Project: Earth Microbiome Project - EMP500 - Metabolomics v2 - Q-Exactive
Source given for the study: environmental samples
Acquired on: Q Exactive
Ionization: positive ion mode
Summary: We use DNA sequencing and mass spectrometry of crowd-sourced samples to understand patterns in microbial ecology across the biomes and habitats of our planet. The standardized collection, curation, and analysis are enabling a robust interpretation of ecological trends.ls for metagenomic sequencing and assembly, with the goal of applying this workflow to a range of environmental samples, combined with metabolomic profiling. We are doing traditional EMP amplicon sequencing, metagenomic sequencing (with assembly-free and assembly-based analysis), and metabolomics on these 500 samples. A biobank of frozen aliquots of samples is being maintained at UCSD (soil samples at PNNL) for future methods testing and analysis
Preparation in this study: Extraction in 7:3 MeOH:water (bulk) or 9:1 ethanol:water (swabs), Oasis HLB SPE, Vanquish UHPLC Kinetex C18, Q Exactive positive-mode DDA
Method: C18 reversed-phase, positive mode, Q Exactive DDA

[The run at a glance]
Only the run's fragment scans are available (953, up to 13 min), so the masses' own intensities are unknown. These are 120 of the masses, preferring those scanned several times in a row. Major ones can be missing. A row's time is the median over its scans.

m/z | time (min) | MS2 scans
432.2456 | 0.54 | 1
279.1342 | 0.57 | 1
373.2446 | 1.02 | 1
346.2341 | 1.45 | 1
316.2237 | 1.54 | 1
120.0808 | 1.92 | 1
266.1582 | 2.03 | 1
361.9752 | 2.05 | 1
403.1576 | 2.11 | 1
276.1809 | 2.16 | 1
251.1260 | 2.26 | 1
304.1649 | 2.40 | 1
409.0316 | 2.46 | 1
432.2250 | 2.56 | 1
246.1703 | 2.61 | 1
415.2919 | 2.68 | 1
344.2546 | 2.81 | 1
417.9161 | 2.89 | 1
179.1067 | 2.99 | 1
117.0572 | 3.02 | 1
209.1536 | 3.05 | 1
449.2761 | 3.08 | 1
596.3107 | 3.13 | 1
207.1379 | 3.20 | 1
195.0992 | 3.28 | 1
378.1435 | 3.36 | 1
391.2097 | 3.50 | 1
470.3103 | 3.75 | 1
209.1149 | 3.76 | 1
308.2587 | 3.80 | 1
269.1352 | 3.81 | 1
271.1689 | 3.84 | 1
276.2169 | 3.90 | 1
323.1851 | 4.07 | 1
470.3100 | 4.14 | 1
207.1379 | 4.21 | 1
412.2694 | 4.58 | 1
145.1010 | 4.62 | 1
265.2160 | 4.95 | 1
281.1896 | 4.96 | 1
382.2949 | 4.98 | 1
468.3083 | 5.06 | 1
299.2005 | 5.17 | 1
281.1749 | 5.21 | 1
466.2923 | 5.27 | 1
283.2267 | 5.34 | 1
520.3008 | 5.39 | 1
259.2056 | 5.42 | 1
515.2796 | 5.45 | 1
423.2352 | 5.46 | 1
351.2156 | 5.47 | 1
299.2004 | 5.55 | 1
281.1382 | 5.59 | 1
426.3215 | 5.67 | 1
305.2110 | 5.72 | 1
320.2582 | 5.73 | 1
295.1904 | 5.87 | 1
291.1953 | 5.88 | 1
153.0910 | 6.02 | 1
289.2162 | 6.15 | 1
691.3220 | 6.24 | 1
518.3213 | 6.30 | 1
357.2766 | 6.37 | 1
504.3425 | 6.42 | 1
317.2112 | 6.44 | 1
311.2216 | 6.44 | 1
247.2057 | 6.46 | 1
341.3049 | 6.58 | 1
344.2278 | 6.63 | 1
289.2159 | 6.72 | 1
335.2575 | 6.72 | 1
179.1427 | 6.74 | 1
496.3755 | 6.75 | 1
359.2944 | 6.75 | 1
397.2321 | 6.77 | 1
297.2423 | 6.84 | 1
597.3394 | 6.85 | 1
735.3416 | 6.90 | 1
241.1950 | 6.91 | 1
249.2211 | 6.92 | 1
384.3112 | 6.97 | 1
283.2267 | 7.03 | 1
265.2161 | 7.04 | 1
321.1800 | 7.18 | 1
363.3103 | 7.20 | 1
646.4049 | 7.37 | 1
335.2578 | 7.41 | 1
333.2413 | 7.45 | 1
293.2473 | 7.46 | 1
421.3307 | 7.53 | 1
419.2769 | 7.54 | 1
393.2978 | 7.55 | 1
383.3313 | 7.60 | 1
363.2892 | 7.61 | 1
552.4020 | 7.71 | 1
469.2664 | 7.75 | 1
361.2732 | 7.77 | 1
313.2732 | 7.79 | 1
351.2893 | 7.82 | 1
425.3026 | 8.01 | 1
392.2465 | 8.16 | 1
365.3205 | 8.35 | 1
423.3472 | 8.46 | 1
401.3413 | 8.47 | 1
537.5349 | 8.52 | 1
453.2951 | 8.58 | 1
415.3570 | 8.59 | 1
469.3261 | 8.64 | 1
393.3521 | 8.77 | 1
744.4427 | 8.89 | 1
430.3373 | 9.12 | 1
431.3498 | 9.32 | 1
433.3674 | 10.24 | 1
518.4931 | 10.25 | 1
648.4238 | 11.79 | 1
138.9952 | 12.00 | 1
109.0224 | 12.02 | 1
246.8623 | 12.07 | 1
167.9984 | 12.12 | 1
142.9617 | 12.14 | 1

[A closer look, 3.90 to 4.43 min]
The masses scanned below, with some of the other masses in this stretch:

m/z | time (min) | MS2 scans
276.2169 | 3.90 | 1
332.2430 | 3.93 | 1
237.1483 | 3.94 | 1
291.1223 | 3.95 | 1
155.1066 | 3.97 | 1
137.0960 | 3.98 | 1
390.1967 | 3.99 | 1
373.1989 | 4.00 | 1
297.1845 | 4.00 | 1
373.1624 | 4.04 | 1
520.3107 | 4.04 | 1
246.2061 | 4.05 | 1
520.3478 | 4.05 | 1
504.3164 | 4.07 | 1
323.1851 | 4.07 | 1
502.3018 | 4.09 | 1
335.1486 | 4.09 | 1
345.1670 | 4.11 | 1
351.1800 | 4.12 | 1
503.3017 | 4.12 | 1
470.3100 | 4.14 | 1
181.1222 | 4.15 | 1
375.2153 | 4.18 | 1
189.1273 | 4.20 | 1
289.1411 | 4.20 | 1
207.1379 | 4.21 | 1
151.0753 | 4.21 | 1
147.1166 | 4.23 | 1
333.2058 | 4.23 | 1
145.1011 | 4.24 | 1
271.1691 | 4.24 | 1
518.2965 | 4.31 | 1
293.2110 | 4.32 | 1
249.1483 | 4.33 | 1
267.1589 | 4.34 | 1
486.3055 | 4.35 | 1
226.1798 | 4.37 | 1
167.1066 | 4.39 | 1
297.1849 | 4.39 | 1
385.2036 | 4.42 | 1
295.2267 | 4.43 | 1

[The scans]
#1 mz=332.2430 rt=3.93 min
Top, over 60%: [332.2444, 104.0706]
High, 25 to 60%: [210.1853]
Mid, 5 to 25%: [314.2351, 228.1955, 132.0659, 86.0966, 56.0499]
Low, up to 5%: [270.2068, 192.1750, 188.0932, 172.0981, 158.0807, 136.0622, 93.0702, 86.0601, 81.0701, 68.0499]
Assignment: Assigned ions: 210.1853 C13H24NO+, 104.0706 C4H10NO2+. Ion formula probably C17H34NO5+. Confidence 0.80.

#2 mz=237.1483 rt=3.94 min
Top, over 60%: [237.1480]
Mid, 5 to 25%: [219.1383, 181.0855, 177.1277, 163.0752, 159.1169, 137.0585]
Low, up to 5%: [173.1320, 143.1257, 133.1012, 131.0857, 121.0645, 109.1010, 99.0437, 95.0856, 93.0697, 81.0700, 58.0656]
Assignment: Assigned ions: 181.0855 C10H13O3+, 159.1169 C12H15+. The ion is C14H21O3+. Confidence 1.00.

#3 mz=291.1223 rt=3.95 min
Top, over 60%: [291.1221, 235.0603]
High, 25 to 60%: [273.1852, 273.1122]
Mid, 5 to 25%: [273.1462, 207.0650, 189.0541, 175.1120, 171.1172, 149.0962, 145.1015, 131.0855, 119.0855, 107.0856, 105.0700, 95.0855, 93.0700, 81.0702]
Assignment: The ion is C16H19O5+. This ion alone may not settle the call. Confidence 0.97.

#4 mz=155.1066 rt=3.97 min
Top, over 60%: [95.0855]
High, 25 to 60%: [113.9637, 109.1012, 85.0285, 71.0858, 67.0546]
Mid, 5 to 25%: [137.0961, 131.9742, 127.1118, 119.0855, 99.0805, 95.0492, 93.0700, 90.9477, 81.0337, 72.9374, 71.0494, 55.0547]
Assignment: Fragment formulas: 109.1012 C8H13+, 95.0855 C7H11+, 85.0285 C4H5O2+, 71.0858 C5H11+, 71.0494 C4H7O+, 67.0546 C5H7+. The ion is C9H15O2+. Confidence 1.00.
Candidates, with the chance of each: 5-pentyl-3H-furan-2-one, CCCCCC1=CCC(=O)O1 as [M+H]+, p=10%; 4-oxononanoic acid, CCCCCC(=O)CCC(=O)O as [M+H-H2O]+, p=6%; something else, p=84%

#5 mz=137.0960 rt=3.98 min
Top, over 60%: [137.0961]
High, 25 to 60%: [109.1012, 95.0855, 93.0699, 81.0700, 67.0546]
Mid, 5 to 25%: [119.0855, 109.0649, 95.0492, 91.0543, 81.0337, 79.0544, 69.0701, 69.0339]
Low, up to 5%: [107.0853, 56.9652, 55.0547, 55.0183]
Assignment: Assigned product ions: 95.0855 C7H11+, 93.0699 C7H9+, 67.0546 C5H7+. The ion is C9H13O+. Confidence 1.00.

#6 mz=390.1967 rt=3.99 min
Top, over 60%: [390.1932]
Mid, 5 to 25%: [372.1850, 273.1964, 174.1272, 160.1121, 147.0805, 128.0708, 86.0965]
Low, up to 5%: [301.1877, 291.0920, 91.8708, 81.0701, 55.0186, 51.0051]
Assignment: Neutral losses: H2O to 372.1850. Fragments with one fitting formula: 174.1272 C12H16N+, 160.1121 C11H14N+, 128.0708 C6H10NO2+, 86.0965 C5H12N+, 81.0701 C6H9+.

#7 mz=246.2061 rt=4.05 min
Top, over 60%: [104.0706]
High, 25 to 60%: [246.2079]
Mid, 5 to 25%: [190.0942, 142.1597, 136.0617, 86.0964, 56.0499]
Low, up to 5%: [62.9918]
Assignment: Ranked ion formulas (unconfirmed): C13H28NO3+, score 0.67. If right, neutral C13H27NO3, [M+H]+. If C13H28NO3+: assigned ions: 142.1597 C9H20N+, 104.0706 C4H10NO2+, 86.0964 C5H12N+, 56.0499 C3H6N+.

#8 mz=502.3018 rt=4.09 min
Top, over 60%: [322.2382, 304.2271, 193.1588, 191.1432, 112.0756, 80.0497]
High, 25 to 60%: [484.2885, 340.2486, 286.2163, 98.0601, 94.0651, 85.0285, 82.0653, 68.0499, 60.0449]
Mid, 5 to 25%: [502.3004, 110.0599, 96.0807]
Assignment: Assigned product ions: 322.2382 C19H32NO3+, 304.2271 C19H30NO2+, 193.1588 C13H21O+, 191.1432 C13H19O+, 112.0756 C6H10NO+, 80.0497 C5H6N+. Ion C25H44NO9+, likely [M+H]+ of C25H43NO9; structure open. Confidence 0.92.

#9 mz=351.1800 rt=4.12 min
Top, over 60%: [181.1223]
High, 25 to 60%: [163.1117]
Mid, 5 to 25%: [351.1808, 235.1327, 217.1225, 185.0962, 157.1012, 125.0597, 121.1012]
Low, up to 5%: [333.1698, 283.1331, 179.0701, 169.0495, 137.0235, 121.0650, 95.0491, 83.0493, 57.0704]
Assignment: Fragment formulas: 181.1223 C11H17O2+, 163.1117 C11H15O+, 125.0597 C7H9O2+. Ion formula probably C19H27O6+. Confidence 0.82.
Candidates for C19H26O6 [M+H]+, with the chance of each: CC(=CC=C(O)C(=O)O)C(=O)CCC1C(=O)CCC2(C)C(O)CCC12, p=24%; something else, p=76%

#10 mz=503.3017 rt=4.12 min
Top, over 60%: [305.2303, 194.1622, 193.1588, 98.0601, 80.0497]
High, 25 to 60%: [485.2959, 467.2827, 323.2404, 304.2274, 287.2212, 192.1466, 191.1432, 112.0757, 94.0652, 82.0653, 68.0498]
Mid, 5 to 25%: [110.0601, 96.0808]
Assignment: Fragments with one fitting formula: 112.0757 C6H10NO+, 98.0601 C5H8NO+, 82.0653 C5H8N+, 80.0497 C5H6N+, 68.0498 C4H6N+.

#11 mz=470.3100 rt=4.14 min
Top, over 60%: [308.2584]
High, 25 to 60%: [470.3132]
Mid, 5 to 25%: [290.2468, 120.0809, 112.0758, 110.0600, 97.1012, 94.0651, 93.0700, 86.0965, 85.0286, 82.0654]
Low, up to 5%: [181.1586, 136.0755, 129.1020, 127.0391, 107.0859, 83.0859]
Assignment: Assigned product ions: 308.2584 C19H34NO2+, 290.2468 C19H32NO+, 94.0651 C6H8N+, 82.0654 C5H8N+. Ion formula probably C25H44NO7+. Confidence 0.53.

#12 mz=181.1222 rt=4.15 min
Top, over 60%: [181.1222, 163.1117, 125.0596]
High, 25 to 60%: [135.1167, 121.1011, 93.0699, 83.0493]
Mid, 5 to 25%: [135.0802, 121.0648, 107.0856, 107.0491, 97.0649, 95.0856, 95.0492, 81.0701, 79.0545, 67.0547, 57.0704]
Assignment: Fragment formulas: 163.1117 C11H15O+, 135.1167 C10H15+, 125.0596 C7H9O2+. The ion is C11H17O2+. Confidence 1.00.

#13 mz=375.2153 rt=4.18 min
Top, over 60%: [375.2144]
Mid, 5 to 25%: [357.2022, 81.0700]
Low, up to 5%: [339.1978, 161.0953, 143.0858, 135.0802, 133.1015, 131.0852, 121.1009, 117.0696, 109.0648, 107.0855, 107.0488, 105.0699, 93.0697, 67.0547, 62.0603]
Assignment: Ion formula probably C22H31O5+. This ion alone may not settle the call. Confidence 0.56.

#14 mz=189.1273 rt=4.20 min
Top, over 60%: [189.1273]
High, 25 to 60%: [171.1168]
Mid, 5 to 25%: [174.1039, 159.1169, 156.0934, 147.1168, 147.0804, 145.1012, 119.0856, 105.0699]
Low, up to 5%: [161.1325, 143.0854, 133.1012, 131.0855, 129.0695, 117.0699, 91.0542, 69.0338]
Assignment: Fragments: 171.1168 C13H15+, 147.1168 C11H15+. The ion is C13H17O+. Confidence 1.00.

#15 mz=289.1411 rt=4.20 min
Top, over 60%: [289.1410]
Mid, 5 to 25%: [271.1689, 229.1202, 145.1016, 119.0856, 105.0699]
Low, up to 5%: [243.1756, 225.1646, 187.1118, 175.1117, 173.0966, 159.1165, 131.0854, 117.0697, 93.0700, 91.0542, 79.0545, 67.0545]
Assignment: Fragment formulas: 229.1202 C13H18NaO2+, 145.1016 C11H13+, 119.0856 C9H11+, 105.0699 C8H9+. Ion C15H22NaO4+, likely [M+Na]+ of C15H22O4; structure open. Confidence 0.91.

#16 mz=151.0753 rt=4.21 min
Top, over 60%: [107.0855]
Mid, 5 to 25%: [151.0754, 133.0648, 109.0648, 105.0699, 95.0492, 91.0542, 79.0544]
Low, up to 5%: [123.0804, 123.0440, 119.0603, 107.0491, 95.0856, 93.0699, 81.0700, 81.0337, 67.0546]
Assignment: Assigned ions: 109.0648 C7H9O+, 107.0855 C8H11+, 105.0699 C8H9+, 91.0542 C7H7+. Ion C9H11O2+, likely [M+H]+ of C9H10O2; structure open. Confidence 0.98.
Candidates for C9H10O2 [M+H]+, with the chance of each: 3,4-Dimethylbenzoic acid, Cc1ccc(C(=O)O)cc1C, p=23%; Hydrocinnamic acid, O=C(O)CCc1ccccc1, p=9%; 3,5-dimethylbenzoic acid, Cc1cc(C)cc(C(=O)O)c1, p=8%; 2,3-dimethylbenzoic acid, Cc1cccc(C(=O)O)c1C, p=7%; 2,4-dimethylbenzoic acid, Cc1ccc(C(=O)O)c(C)c1, p=5%; something else, p=48%

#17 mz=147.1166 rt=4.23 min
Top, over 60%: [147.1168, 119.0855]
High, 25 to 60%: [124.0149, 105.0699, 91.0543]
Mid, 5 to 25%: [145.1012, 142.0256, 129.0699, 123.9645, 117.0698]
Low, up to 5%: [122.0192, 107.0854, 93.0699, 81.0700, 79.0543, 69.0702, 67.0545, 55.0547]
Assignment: Assigned ions: 119.0855 C9H11+, 105.0699 C8H9+. The ion is C11H15+. Confidence 1.00.

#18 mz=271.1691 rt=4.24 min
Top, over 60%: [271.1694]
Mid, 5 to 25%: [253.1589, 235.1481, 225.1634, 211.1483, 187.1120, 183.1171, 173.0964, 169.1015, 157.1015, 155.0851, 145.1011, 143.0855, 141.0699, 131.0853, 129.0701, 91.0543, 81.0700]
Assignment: Fragments: 253.1589 C18H21O+, 211.1483 C16H19+, 173.0964 C12H13O+, 169.1015 C13H13+, 157.1015 C12H13+, 143.0855 C11H11+. The ion is C18H23O2+. Confidence 1.00.

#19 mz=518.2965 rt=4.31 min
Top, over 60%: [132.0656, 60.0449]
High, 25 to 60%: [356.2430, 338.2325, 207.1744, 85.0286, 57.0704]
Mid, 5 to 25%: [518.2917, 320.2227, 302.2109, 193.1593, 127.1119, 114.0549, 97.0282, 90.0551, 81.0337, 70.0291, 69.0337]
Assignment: Neutral losses: C6H10O5 to 356.2430, C6H12O6 to 338.2325. Fragments with one fitting formula: 132.0656 C5H10NO3+, 127.1119 C8H15O+, 85.0286 C4H5O2+, 81.0337 C5H5O+, 70.0291 C3H4NO+.

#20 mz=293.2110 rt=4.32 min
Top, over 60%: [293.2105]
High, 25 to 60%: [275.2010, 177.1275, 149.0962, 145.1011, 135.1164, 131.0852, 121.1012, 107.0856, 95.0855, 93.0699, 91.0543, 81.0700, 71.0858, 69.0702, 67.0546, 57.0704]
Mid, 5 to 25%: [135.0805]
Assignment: Assigned product ions: 275.2010 C18H27O2+, 177.1275 C12H17O+, 81.0700 C6H9+, 71.0858 C5H11+. The ion is C18H29O3+. Confidence 1.00.

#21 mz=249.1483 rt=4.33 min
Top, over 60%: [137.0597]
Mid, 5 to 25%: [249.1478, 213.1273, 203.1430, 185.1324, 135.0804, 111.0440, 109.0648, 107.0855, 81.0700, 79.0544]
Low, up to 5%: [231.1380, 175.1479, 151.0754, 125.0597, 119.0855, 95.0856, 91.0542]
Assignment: Fragments: 185.1324 C14H17+, 137.0597 C8H9O2+, 111.0440 C6H7O2+, 107.0855 C8H11+, 81.0700 C6H9+, 79.0544 C6H7+. The ion is C15H21O3+. Confidence 1.00.

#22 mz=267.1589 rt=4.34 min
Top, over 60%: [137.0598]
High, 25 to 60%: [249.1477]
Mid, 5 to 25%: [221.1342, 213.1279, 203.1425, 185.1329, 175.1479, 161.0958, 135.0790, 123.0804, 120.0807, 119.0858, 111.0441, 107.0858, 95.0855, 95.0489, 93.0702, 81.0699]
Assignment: Peaks explained: 249.1477 C15H21O3+, 137.0598 C8H9O2+, 107.0858 C8H11+. Formula only (level 4): ion C15H23O4+; adduct uncertain.

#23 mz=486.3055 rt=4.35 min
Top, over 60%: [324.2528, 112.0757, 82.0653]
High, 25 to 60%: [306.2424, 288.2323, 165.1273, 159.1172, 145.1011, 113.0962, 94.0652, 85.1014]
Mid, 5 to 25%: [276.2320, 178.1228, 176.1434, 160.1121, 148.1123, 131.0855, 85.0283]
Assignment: Fragments: 324.2528 C19H34NO3+, 112.0757 C6H10NO+, 82.0653 C5H8N+. Ion formula probably C25H44NO8+. Confidence 0.54.

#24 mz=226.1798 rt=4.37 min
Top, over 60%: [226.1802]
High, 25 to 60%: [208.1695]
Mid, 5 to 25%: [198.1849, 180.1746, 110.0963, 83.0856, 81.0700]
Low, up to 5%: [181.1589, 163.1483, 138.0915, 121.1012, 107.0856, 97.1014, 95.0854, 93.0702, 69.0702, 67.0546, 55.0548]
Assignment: Assigned ions: 208.1695 C13H22NO+, 180.1746 C12H22N+, 83.0856 C6H11+. The ion is C13H24NO2+. Confidence 0.99.

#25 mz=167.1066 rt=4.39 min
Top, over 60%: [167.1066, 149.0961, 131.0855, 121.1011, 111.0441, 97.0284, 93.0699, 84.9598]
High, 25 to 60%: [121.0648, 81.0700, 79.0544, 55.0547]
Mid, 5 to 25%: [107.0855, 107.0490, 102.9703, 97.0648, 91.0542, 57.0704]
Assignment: Assigned ions: 149.0961 C10H13O+, 131.0855 C10H11+, 121.1011 C9H13+, 111.0441 C6H7O2+, 97.0284 C5H5O2+, 93.0699 C7H9+. The ion is C10H15O2+. Confidence 0.99.

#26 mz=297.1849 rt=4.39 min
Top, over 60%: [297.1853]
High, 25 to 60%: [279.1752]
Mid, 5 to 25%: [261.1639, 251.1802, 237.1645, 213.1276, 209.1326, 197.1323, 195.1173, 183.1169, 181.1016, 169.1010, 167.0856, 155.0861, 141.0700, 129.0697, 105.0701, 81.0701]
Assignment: Fragments: 279.1752 C20H23O+, 261.1639 C20H21+, 237.1645 C18H21+, 195.1173 C15H15+, 183.1169 C14H15+, 169.1010 C13H13+. The ion is C20H25O2+. Confidence 1.00.

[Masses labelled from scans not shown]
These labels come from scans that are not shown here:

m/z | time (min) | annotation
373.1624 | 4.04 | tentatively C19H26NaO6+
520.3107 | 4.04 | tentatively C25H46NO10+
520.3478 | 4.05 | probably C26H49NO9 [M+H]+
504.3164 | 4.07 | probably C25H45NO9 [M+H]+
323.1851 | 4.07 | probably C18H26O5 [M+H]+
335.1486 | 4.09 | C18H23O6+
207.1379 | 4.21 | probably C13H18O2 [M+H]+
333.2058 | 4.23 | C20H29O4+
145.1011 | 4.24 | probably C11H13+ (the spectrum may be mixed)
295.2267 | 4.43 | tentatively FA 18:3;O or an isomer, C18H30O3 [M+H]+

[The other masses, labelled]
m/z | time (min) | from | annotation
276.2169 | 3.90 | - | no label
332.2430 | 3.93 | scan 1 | tentatively C17H34NO5+
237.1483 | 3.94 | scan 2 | C14H21O3+
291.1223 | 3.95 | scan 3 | probably C16H19O5+
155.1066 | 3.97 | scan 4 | C9H15O2+
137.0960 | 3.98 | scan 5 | C9H13O+
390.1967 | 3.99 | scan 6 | no label
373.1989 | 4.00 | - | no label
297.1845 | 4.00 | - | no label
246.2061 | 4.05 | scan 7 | no label
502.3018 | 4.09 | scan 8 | probably C25H43NO9 [M+H]+
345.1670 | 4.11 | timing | probably [M+Na]+ of the molecule that gives 323.1851 (C18H26O5)
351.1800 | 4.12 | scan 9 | tentatively C19H27O6+
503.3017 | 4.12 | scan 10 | no label
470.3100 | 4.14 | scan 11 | tentatively C25H44NO7+
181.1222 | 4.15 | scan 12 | C11H17O2+
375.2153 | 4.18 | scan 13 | tentatively C22H31O5+
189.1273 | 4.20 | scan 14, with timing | probably [M+H-H2O]+ of the molecule that gives 207.1379 (C13H18O2)
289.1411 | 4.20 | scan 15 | probably C15H22O4 [M+Na]+
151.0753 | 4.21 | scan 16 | probably C9H10O2 [M+H]+
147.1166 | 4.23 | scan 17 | C11H15+
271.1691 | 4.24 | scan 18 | C18H23O2+
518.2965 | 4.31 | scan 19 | no label
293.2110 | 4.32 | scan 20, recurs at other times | C18H29O3+ (perhaps background, or a peak's tail)
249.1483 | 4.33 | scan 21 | C15H21O3+
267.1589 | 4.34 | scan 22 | C15H23O4+
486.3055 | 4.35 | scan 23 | tentatively C25H44NO8+
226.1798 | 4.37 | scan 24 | C13H24NO2+
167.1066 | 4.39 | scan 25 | C10H15O2+
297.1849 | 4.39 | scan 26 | C20H25O2+
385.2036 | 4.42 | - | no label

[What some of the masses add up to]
- At 4.07 min, 2 masses probably come from one molecule, C18H26O5: 323.1851 [M+H]+ and 345.1670 [M+Na]+.
- At 4.21 min, 2 masses probably come from one molecule, C13H18O2: 207.1379 [M+H]+ and 189.1273 [M+H-H2O]+.